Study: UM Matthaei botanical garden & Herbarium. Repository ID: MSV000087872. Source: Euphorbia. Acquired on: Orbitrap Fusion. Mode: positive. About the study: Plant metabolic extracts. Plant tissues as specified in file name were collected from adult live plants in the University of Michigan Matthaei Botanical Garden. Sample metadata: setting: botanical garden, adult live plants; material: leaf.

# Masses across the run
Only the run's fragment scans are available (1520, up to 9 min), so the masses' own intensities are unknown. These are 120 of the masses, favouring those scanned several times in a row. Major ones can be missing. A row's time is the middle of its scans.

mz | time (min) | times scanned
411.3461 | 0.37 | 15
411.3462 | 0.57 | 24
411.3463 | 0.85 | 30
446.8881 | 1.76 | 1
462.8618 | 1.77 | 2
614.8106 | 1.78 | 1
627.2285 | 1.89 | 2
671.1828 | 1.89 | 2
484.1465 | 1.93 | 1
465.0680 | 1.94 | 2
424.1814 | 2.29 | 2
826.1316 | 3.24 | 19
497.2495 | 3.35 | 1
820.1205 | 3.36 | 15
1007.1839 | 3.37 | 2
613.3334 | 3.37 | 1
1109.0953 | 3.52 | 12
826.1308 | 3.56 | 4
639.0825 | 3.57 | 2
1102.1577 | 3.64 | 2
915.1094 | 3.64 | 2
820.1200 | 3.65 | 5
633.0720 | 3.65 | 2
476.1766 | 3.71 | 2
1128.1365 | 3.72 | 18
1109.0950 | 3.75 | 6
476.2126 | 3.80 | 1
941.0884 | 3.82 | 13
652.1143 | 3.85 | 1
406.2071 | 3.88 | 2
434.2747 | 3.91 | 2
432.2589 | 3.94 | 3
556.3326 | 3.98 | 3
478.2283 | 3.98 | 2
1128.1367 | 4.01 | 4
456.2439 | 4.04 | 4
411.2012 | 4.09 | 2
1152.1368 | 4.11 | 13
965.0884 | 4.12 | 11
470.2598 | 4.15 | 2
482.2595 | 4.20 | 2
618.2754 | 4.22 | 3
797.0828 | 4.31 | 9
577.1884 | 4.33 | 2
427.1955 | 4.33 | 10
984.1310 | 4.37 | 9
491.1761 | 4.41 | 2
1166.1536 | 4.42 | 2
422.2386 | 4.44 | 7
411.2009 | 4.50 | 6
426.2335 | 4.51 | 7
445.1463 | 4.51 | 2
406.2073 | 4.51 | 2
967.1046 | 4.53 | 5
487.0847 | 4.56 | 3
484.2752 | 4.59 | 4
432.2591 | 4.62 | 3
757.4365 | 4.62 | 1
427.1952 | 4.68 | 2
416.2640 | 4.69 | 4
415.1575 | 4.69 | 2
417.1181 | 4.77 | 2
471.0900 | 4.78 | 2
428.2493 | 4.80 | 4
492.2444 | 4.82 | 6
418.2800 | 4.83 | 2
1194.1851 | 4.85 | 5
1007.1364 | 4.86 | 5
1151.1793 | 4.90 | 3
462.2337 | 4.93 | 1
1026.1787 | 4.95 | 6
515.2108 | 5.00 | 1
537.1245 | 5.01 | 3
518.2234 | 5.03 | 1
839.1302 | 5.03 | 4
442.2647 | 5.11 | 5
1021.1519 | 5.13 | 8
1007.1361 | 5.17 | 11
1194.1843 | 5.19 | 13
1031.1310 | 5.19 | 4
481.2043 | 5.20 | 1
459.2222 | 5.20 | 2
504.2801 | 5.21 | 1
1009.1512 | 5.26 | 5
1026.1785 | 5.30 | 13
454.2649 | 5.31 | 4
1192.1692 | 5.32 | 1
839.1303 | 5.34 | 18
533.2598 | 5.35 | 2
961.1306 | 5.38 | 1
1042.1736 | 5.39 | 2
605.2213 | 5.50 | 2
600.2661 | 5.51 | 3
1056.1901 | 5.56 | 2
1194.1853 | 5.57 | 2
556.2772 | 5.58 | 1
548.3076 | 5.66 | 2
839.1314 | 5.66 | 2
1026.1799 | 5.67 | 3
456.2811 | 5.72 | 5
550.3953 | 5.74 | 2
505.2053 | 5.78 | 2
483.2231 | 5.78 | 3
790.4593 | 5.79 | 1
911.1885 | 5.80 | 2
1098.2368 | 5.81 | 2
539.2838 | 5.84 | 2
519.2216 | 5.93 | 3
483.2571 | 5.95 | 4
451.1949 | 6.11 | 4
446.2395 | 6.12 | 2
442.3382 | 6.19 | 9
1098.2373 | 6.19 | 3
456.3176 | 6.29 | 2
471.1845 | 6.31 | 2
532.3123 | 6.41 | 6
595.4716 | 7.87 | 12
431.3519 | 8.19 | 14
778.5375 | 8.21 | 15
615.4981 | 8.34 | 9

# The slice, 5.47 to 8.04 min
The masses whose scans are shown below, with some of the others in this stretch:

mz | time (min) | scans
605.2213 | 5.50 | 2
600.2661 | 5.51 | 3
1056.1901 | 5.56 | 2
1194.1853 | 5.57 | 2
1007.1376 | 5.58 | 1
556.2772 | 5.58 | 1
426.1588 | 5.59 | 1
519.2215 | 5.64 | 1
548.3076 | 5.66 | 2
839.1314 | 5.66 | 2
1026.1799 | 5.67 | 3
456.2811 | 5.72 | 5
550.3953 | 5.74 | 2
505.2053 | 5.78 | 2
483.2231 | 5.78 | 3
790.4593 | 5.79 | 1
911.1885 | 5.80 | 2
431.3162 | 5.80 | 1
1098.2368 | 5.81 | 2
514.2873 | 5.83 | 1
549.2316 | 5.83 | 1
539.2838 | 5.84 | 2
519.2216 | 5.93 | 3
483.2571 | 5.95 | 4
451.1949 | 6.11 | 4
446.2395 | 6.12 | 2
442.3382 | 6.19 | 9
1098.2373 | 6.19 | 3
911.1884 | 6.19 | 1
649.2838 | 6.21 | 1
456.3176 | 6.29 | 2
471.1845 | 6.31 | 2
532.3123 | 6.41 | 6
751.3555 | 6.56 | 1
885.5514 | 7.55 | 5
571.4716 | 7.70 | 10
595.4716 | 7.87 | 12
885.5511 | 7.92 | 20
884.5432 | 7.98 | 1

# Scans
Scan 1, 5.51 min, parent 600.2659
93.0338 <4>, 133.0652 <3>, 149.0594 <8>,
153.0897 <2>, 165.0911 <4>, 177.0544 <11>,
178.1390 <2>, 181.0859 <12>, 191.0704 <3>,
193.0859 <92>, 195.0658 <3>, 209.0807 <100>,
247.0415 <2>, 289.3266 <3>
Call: Likely formula C28H38O13 ([M+NH4]+, ion C28H42NO13+).
Annotated peaks:
- 209.0807 C11H13O4+
- 193.0859 C11H13O3+
- 181.0859 C10H13O3+
- 177.0544 C10H9O3+
- 149.0594 C9H9O2+

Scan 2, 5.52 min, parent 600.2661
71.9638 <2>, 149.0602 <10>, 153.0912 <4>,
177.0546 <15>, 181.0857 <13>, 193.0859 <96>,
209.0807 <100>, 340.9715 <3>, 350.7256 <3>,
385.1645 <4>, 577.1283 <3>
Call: Likely formula C28H38O13 ([M+NH4]+, ion C28H42NO13+).
Annotated peaks:
- 209.0807 C11H13O4+
- 193.0859 C11H13O3+
- 181.0857 C10H13O3+
- 177.0546 C10H9O3+
- 149.0602 C9H9O2+

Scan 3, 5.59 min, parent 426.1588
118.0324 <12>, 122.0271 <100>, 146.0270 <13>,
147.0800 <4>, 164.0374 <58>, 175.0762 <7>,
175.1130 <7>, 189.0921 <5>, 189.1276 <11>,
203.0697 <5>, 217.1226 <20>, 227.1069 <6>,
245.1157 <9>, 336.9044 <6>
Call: Tentative composition C20H28NO7S+.
Annotated peaks:
- 227.1069 C15H15O2+
- 217.1226 C14H17O2+
- 203.0697 C12H11O3+
- 189.1276 C13H17O+
- 175.0762 C11H11O2+
- 164.0374 C5H10NO3S+
- 146.0270 C5H8NO2S+
- 122.0271 C3H8NO2S+
- 118.0324 C4H8NOS+

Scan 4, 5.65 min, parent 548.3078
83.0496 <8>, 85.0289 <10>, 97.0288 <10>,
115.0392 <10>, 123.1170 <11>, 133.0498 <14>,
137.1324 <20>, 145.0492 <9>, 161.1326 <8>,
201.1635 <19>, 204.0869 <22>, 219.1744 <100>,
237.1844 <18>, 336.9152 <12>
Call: The ion is C26H46NO11+.
Annotated peaks:
- 237.1844 C15H25O2+
- 219.1744 C15H23O+
- 204.0869 C8H14NO5+
- 201.1635 C15H21+
- 161.1326 C12H17+
- 145.0492 C6H9O4+
- 137.1324 C10H17+
- 133.0498 C5H9O4+
- 123.1170 C9H15+
- 115.0392 C5H7O3+
- 97.0288 C5H5O2+
- 85.0289 C4H5O2+
- 83.0496 C5H7O+

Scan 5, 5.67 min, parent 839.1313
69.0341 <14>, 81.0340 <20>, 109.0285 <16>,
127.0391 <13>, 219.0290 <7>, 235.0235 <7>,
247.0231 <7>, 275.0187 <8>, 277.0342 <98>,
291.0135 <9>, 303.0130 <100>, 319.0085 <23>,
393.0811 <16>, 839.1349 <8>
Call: Likely formula C38H30O22 ([M+H]+, ion C38H31O22+). Class: Tannins.
Annotated peaks:
- 839.1349 C38H31O22+ precursor
- 393.0811 C18H17O10+
- 291.0135 C13H7O8+
- 277.0342 C13H9O7+
- 275.0187 C13H7O7+
- 247.0231 C12H7O6+
- 235.0235 C11H7O6+
- 219.0290 C11H7O5+
- 127.0391 C6H7O3+
- 109.0285 C6H5O2+
- 81.0340 C5H5O+
- 69.0341 C4H5O+

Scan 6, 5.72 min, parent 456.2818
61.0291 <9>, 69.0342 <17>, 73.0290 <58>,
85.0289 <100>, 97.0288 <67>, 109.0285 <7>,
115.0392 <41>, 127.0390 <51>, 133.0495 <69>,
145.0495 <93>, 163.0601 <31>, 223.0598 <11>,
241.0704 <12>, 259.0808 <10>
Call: Tentatively CCCCCCCCOC1OC(COC2OC(C)C(O)C(O)C2O)C(O)C(O)C1O or a related isomer (C20H38O10, [M+NH4]+). Class: Fatty Acyls.
Annotated peaks:
- 241.0704 C11H13O6+
- 223.0598 C11H11O5+
- 163.0601 C6H11O5+
- 145.0495 C6H9O4+
- 133.0495 C5H9O4+
- 127.0390 C6H7O3+
- 115.0392 C5H7O3+
- 109.0285 C6H5O2+
- 97.0288 C5H5O2+
- 85.0289 C4H5O2+
- 73.0290 C3H5O2+
- 69.0342 C4H5O+
- 61.0291 C2H5O2+

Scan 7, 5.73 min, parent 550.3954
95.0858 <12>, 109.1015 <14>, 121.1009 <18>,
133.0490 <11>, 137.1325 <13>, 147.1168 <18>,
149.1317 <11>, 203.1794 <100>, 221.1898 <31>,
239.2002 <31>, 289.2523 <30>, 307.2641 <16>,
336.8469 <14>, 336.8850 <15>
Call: Ranked ion formulas (unconfirmed): C28H56NO9+ 0.51. Under C28H56NO9+: fragment formulas: 289.2523 C20H33O+, 239.2002 C15H27O2+, 221.1898 C15H25O+, 203.1794 C15H23+, 149.1317 C11H17+, 147.1168 C11H15+, 137.1325 C10H17+, 133.0490 C5H9O4+, 121.1009 C9H13+, 109.1015 C8H13+, 95.0858 C7H11+. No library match.

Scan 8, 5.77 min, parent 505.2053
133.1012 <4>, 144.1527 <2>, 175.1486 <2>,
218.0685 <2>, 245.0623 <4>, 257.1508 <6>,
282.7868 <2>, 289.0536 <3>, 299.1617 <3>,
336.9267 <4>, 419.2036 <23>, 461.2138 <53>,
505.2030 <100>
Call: Likely formula C24H34O10 ([M+Na]+, ion C24H34NaO10+).
Annotated peaks:
- 505.2030 C24H34NaO10+ precursor
- 461.2138 C23H34NaO8+ (loss of CO2)
- 419.2036 C21H32NaO7+ (loss of C3H2O3)
- 299.1617 C17H24NaO3+
- 289.0536 C9H14NaO9+
- 257.1508 C15H22NaO2+
- 245.0623 C8H14NaO7+
- 175.1486 C13H19+
- 133.1012 C10H13+

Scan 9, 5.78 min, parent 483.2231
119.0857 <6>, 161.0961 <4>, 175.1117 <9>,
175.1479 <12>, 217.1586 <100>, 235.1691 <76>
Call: Appears at about the same time as scan 8, and the two masses fit one molecule, C24H34O10, as [M+Na]+ there and [M+H]+ here. The ion is then C24H35O10+.
Annotated peaks:
- 235.1691 C15H23O2+
- 217.1586 C15H21O+
- 175.1479 C13H19+
- 175.1117 C12H15O+
- 119.0857 C9H11+

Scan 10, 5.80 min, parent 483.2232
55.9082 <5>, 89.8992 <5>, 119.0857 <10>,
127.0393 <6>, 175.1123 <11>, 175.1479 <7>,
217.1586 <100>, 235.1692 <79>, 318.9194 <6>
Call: Appears at about the same time as scan 8, and the two masses fit one molecule, C24H34O10, as [M+Na]+ there and [M+H]+ here. The ion is then C24H35O10+.
Annotated peaks:
- 235.1692 C15H23O2+
- 217.1586 C15H21O+
- 175.1479 C13H19+
- 175.1123 C12H15O+
- 127.0393 C6H7O3+
- 119.0857 C9H11+

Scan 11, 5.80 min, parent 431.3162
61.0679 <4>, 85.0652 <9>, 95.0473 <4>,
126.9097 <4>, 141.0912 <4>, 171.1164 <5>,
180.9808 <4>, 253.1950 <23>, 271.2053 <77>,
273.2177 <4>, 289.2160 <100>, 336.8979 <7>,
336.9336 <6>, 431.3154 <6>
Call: Likely formula C27H42O4 ([M+H]+, ion C27H43O4+).
Candidates for C27H42O4 [M+H]+, with the chance of each:
- 1beta-Hydroxycrabbogenin, C=C1CCC2(OC1)OC1CC3C4CCC5CC(O)CC(O)C5(C)C4CCC3(C)C1C2C 10%
- CC1C2C(CC3C4CCC5CC(O)CCC5(C)C4C=CC32C)OC12CCC(C)(O)CO2 3%
- none of these 87%
Annotated peaks:
- 431.3154 C27H43O4+ precursor
- 289.2160 C19H29O2+
- 271.2053 C19H27O+
- 253.1950 C19H25+
- 171.1164 C13H15+
- 141.0912 C8H13O2+
- 85.0652 C5H9O+

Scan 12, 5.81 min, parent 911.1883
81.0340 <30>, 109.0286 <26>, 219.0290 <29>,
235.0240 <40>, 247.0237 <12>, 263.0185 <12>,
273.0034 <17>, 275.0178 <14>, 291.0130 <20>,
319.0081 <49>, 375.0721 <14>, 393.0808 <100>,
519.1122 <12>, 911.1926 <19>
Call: Fragments with one fitting formula: 109.0286 C6H5O2+, 81.0340 C5H5O+. No confident formula. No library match.

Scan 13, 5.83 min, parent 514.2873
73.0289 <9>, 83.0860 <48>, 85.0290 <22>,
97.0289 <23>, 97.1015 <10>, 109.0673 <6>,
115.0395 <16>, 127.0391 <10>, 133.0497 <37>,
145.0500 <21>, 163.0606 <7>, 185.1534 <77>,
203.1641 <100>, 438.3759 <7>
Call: Fragments with one fitting formula: 127.0391 C6H7O3+, 115.0395 C5H7O3+, 97.1015 C7H13+, 97.0289 C5H5O2+, 85.0290 C4H5O2+, 83.0860 C6H11+, 73.0289 C3H5O2+. Ranked ion formulas (unconfirmed): C22H44NO12+ 0.43. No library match. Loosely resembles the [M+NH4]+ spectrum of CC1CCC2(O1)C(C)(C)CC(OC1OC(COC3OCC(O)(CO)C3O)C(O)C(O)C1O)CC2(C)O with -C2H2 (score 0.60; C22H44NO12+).

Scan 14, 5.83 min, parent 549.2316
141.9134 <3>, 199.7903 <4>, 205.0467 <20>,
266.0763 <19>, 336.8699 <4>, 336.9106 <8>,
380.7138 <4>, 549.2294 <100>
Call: Tentative composition C26H38NaO11+. A better scan would help confirm this.
Candidates for C26H38O11 [M+Na]+, with the chance of each:
- C=CC(C)(O)CCC=C(C)C(=O)OCC1CCC2C(C=O)=COC(OC3OC(CO)C(O)C(O)C3O)C12 19%
- CC(=CCO)CCC=C(C)C(=O)OC1CC(C)C2C(OC3OC(CO)C(O)C(O)C3O)OC=C(C=O)C12 5%
- none of these 76%
Annotated peaks:
- 549.2294 C26H38NaO11+ precursor
- 266.0763 C11H15NaO6+•
- 205.0467 C9H10NaO4+

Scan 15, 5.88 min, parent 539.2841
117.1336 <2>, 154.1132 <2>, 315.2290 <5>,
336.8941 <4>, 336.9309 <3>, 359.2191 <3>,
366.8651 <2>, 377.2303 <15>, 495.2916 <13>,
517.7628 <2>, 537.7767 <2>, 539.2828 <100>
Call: Tentative composition C26H44NaO10+.
Annotated peaks:
- 539.2828 C26H44NaO10+ precursor
- 495.2916 C25H44NaO8+ (loss of CO2)
- 377.2303 C20H34NaO5+
- 359.2191 C20H32NaO4+
- 315.2290 C19H32NaO2+

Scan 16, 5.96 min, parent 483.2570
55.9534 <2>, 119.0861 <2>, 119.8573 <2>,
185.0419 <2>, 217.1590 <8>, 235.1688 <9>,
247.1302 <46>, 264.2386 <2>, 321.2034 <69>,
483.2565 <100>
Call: Tentative composition C23H40NaO9+. Another ion of the same compound would help confirm this.
Annotated peaks:
- 483.2565 C23H40NaO9+ precursor
- 321.2034 C17H30NaO4+
- 247.1302 C13H20NaO3+
- 235.1688 C15H23O2+
- 217.1590 C15H21O+

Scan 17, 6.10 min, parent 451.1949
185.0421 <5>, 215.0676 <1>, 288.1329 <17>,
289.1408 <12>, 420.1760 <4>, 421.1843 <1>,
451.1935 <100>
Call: Tentatively CCCCOCC=Cc1cc(OC)c(OC2OC(CO)C(O)C(O)C2O)c(OC)c1 or a related isomer (C21H32O9, [M+Na]+). Class: Organooxygen compounds.
Annotated peaks:
- 451.1935 C21H32NaO9+ precursor
- 421.1843 C20H30NaO8+ (loss of CH2O)
- 420.1760 C20H29NaO8+•
- 289.1408 C15H22NaO4+
- 288.1329 C15H21NaO4+•
- 215.0676 C11H12NaO3+
- 185.0421 C6H10NaO5+

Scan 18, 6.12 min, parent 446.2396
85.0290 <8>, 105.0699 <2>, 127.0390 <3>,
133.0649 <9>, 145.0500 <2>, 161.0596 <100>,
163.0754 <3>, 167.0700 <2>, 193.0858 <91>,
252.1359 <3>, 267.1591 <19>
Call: Comes out with scan 17, and together they fit one molecule, C21H32O9, as [M+Na]+ there and [M+NH4]+ here. So this ion is probably C21H36NO9+.
Candidates for C21H32O9 [M+NH4]+, with the chance of each:
- CCCCOCC=Cc1cc(OC)c(OC2OC(CO)C(O)C(O)C2O)c(OC)c1 48%
- none of these 52%
Annotated peaks:
- 267.1591 C15H23O4+
- 193.0858 C11H13O3+
- 161.0596 C10H9O2+
- 133.0649 C9H9O+
- 85.0290 C4H5O2+

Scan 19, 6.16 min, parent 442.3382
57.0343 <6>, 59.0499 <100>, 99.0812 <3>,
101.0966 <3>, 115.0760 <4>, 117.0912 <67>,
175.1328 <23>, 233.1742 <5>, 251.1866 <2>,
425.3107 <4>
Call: [M+NH4]+ of C21H44O8, probably PPG (7), CC(O)COC(C)COC(C)COC(C)COC(C)COC(C)COC(C)CO.
Candidates for C21H44O8 [M+NH4]+, with the chance of each:
- PPG (7), CC(O)COC(C)COC(C)COC(C)COC(C)COC(C)COC(C)CO 86%
- CC(O)COCC(C)OCC(C)OCC(C)OCC(C)OCC(C)OCC(C)O 3%
- none of these 11%
Annotated peaks:
- 425.3107 C21H45O8+ (loss of NH3)
- 233.1742 C12H25O4+
- 175.1328 C9H19O3+
- 117.0912 C6H13O2+
- 59.0499 C3H7O+
- 57.0343 C3H5O+

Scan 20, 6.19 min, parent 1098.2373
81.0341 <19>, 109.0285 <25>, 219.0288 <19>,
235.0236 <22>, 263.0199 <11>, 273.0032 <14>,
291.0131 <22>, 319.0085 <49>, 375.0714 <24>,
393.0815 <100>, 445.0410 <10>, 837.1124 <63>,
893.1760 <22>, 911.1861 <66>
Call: Tentative composition C49H48NO28+.
Annotated peaks:
- 911.1861 C42H39O23+
- 893.1760 C42H37O22+
- 837.1124 C38H29O22+
- 445.0410 C20H13O12+
- 393.0815 C18H17O10+
- 375.0714 C18H15O9+
- 291.0131 C13H7O8+
- 263.0199 C12H7O7+
- 235.0236 C11H7O6+
- 219.0288 C11H7O5+
- 109.0285 C6H5O2+
- 81.0341 C5H5O+

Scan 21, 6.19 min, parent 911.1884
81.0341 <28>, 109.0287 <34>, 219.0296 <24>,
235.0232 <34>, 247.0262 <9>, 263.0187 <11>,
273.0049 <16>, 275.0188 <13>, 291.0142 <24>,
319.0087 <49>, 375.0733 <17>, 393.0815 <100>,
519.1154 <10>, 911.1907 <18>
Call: Fragments with one fitting formula: 109.0287 C6H5O2+, 81.0341 C5H5O+. No confident formula. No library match.

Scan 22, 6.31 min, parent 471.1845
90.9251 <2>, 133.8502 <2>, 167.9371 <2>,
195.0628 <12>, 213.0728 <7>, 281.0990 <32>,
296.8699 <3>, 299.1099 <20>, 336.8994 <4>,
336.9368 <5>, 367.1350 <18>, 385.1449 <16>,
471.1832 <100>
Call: [M+Na]+ of C20H32O11, probably CC(O)CC(=O)OC(C)CC(=O)OC(C)CC(=O)OC(C)CC(=O)OC(C)CC(=O)O.
Candidates for C20H32O11 [M+Na]+, with the chance of each:
- CC(O)CC(=O)OC(C)CC(=O)OC(C)CC(=O)OC(C)CC(=O)OC(C)CC(=O)O 77%
- none of these 23%
Annotated peaks:
- 471.1832 C20H32NaO11+ precursor
- 367.1350 C16H24NaO8+
- 299.1099 C12H20NaO7+
- 281.0990 C12H18NaO6+
- 213.0728 C8H14NaO5+
- 195.0628 C8H12NaO4+

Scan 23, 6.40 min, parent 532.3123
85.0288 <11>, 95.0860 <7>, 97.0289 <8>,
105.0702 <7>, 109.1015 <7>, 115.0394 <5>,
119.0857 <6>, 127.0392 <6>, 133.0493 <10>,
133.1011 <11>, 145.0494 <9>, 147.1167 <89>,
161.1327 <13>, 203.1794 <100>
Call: Likely formula C26H42O10 ([M+NH4]+, ion C26H46NO10+).
Annotated peaks:
- 203.1794 C15H23+
- 161.1327 C12H17+
- 147.1167 C11H15+
- 145.0494 C6H9O4+
- 133.1011 C10H13+
- 133.0493 C5H9O4+
- 127.0392 C6H7O3+
- 119.0857 C9H11+
- 115.0394 C5H7O3+
- 109.1015 C8H13+
- 105.0702 C8H9+
- 97.0289 C5H5O2+
- 95.0860 C7H11+
- 85.0288 C4H5O2+

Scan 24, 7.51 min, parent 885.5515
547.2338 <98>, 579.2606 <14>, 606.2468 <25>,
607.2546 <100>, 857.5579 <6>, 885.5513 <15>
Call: Tentatively Pheophytin-b, C=Cc1c(C)c2cc3nc(c4c5[nH]c(cc6nc(cc1[nH]2)C(C=O)=C6CC)c(C)c5C(=O)C4C(=O)OC)C(CCC(=O)OCC=C(C)CCCC(C)CCCC(C)CCCC(C)C)C3C or a related isomer (C55H72N4O6, [M+H]+).
Annotated peaks:
- 885.5513 C55H73N4O6+ precursor
- 857.5579 C54H73N4O5+ (loss of CO)
- 607.2546 C35H35N4O6+
- 606.2468 C35H34N4O6+•
- 579.2606 C34H35N4O5+
- 547.2338 C33H31N4O4+

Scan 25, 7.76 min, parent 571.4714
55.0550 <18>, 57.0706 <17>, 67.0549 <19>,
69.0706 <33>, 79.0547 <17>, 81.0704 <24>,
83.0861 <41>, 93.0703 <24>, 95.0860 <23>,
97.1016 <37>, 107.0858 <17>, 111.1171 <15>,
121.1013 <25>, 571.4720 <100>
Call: Tentative composition C37H63O4+.
Annotated peaks:
- 571.4720 C37H63O4+ precursor
- 121.1013 C9H13+
- 111.1171 C8H15+
- 107.0858 C8H11+
- 97.1016 C7H13+
- 95.0860 C7H11+
- 93.0703 C7H9+
- 83.0861 C6H11+
- 81.0704 C6H9+
- 79.0547 C6H7+
- 69.0706 C5H9+
- 67.0549 C5H7+
- 57.0706 C4H9+
- 55.0550 C4H7+

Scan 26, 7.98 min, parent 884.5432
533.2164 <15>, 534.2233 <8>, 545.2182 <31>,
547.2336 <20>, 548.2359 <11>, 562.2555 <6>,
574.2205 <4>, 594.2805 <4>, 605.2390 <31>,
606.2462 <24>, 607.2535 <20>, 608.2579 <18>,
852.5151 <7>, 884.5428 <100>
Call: Tentative composition C55H71N4O6+. The selected precursor is its M+1 isotope peak.

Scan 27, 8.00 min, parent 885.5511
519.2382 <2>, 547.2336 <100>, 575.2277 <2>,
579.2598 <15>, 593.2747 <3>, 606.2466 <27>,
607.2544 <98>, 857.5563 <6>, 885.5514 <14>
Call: Tentatively Pheophytin-b, C=Cc1c(C)c2cc3nc(c4c5[nH]c(cc6nc(cc1[nH]2)C(C=O)=C6CC)c(C)c5C(=O)C4C(=O)OC)C(CCC(=O)OCC=C(C)CCCC(C)CCCC(C)CCCC(C)C)C3C or a related isomer (C55H72N4O6, [M+H]+).
Annotated peaks:
- 885.5514 C55H73N4O6+ precursor
- 857.5563 C54H73N4O5+ (loss of CO)
- 607.2544 C35H35N4O6+
- 606.2466 C35H34N4O6+•
- 579.2598 C34H35N4O5+
- 547.2336 C33H31N4O4+

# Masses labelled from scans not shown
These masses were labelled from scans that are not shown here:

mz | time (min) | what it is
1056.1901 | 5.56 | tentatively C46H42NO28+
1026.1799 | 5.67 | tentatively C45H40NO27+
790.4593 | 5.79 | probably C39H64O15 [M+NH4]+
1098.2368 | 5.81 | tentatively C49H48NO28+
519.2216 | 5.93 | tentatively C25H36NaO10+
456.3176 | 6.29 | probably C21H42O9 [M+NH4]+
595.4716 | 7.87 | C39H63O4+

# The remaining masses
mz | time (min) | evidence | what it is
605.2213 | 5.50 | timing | probably [M+Na]+ of the molecule that gives 600.2661 (C28H38O13)
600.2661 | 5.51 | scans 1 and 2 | probably C28H38O13 [M+NH4]+
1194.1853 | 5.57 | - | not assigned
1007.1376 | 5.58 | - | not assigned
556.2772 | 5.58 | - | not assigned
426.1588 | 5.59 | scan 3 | tentatively C20H28NO7S+
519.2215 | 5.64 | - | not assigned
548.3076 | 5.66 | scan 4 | C26H46NO11+
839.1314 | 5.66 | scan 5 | probably C38H30O22 [M+H]+
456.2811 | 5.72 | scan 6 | tentatively CCCCCCCCOC1OC(COC2OC(C)C(O)C(O)C2O)C(O)C(O)C1O or an isomer, C20H38O10 [M+NH4]+
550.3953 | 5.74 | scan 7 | not assigned
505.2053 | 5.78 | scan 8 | probably C24H34O10 [M+Na]+
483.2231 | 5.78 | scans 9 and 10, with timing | probably [M+H]+ of the molecule that gives 505.2053 (C24H34O10)
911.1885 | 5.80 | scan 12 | not assigned
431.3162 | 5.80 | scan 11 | probably C27H42O4 [M+H]+
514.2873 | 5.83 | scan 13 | not assigned
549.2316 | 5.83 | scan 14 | tentatively C26H38NaO11+
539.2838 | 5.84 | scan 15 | tentatively C26H44NaO10+
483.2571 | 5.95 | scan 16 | tentatively C23H40NaO9+
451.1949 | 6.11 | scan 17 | tentatively CCCCOCC=Cc1cc(OC)c(OC2OC(CO)C(O)C(O)C2O)c(OC)c1 or an isomer, C21H32O9 [M+Na]+
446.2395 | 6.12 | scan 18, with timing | probably [M+NH4]+ of the molecule that gives 451.1949 (C21H32O9)
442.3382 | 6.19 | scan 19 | likely PPG (7), C21H44O8 [M+NH4]+, usually a lab contaminant
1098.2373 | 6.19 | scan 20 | tentatively C49H48NO28+
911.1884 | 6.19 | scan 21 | not assigned
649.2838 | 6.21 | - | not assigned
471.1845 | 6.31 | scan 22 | likely CC(O)CC(=O)OC(C)CC(=O)OC(C)CC(=O)OC(C)CC(=O)OC(C)CC(=O)O, C20H32O11 [M+Na]+
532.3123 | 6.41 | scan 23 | probably C26H42O10 [M+NH4]+
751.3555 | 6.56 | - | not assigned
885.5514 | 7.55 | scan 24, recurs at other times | tentatively Pheophytin-b or an isomer, C55H72N4O6 [M+H]+ (perhaps background, or a peak's tail)
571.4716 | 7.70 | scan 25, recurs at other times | tentatively C37H63O4+ (perhaps background, or a peak's tail)
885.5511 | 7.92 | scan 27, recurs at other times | tentatively Pheophytin-b or an isomer, C55H72N4O6 [M+H]+ (perhaps background, or a peak's tail)
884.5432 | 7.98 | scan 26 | perhaps an isotope peak of C55H71N4O6+

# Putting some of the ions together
- At 5.51 min, 2 masses probably come from one molecule, C28H38O13: 600.2661 [M+NH4]+ and 605.2213 [M+Na]+.
- At 5.78 min, 2 masses probably come from one molecule, C24H34O10: 505.2053 [M+Na]+ and 483.2231 [M+H]+.
- At 6.11 min, 2 masses probably come from one molecule, tentatively CCCCOCC=Cc1cc(OC)c(OC2OC(CO)C(O)C(O)C2O)c(OC)c1 or an isomer (C21H32O9): 451.1949 [M+Na]+ and 446.2395 [M+NH4]+.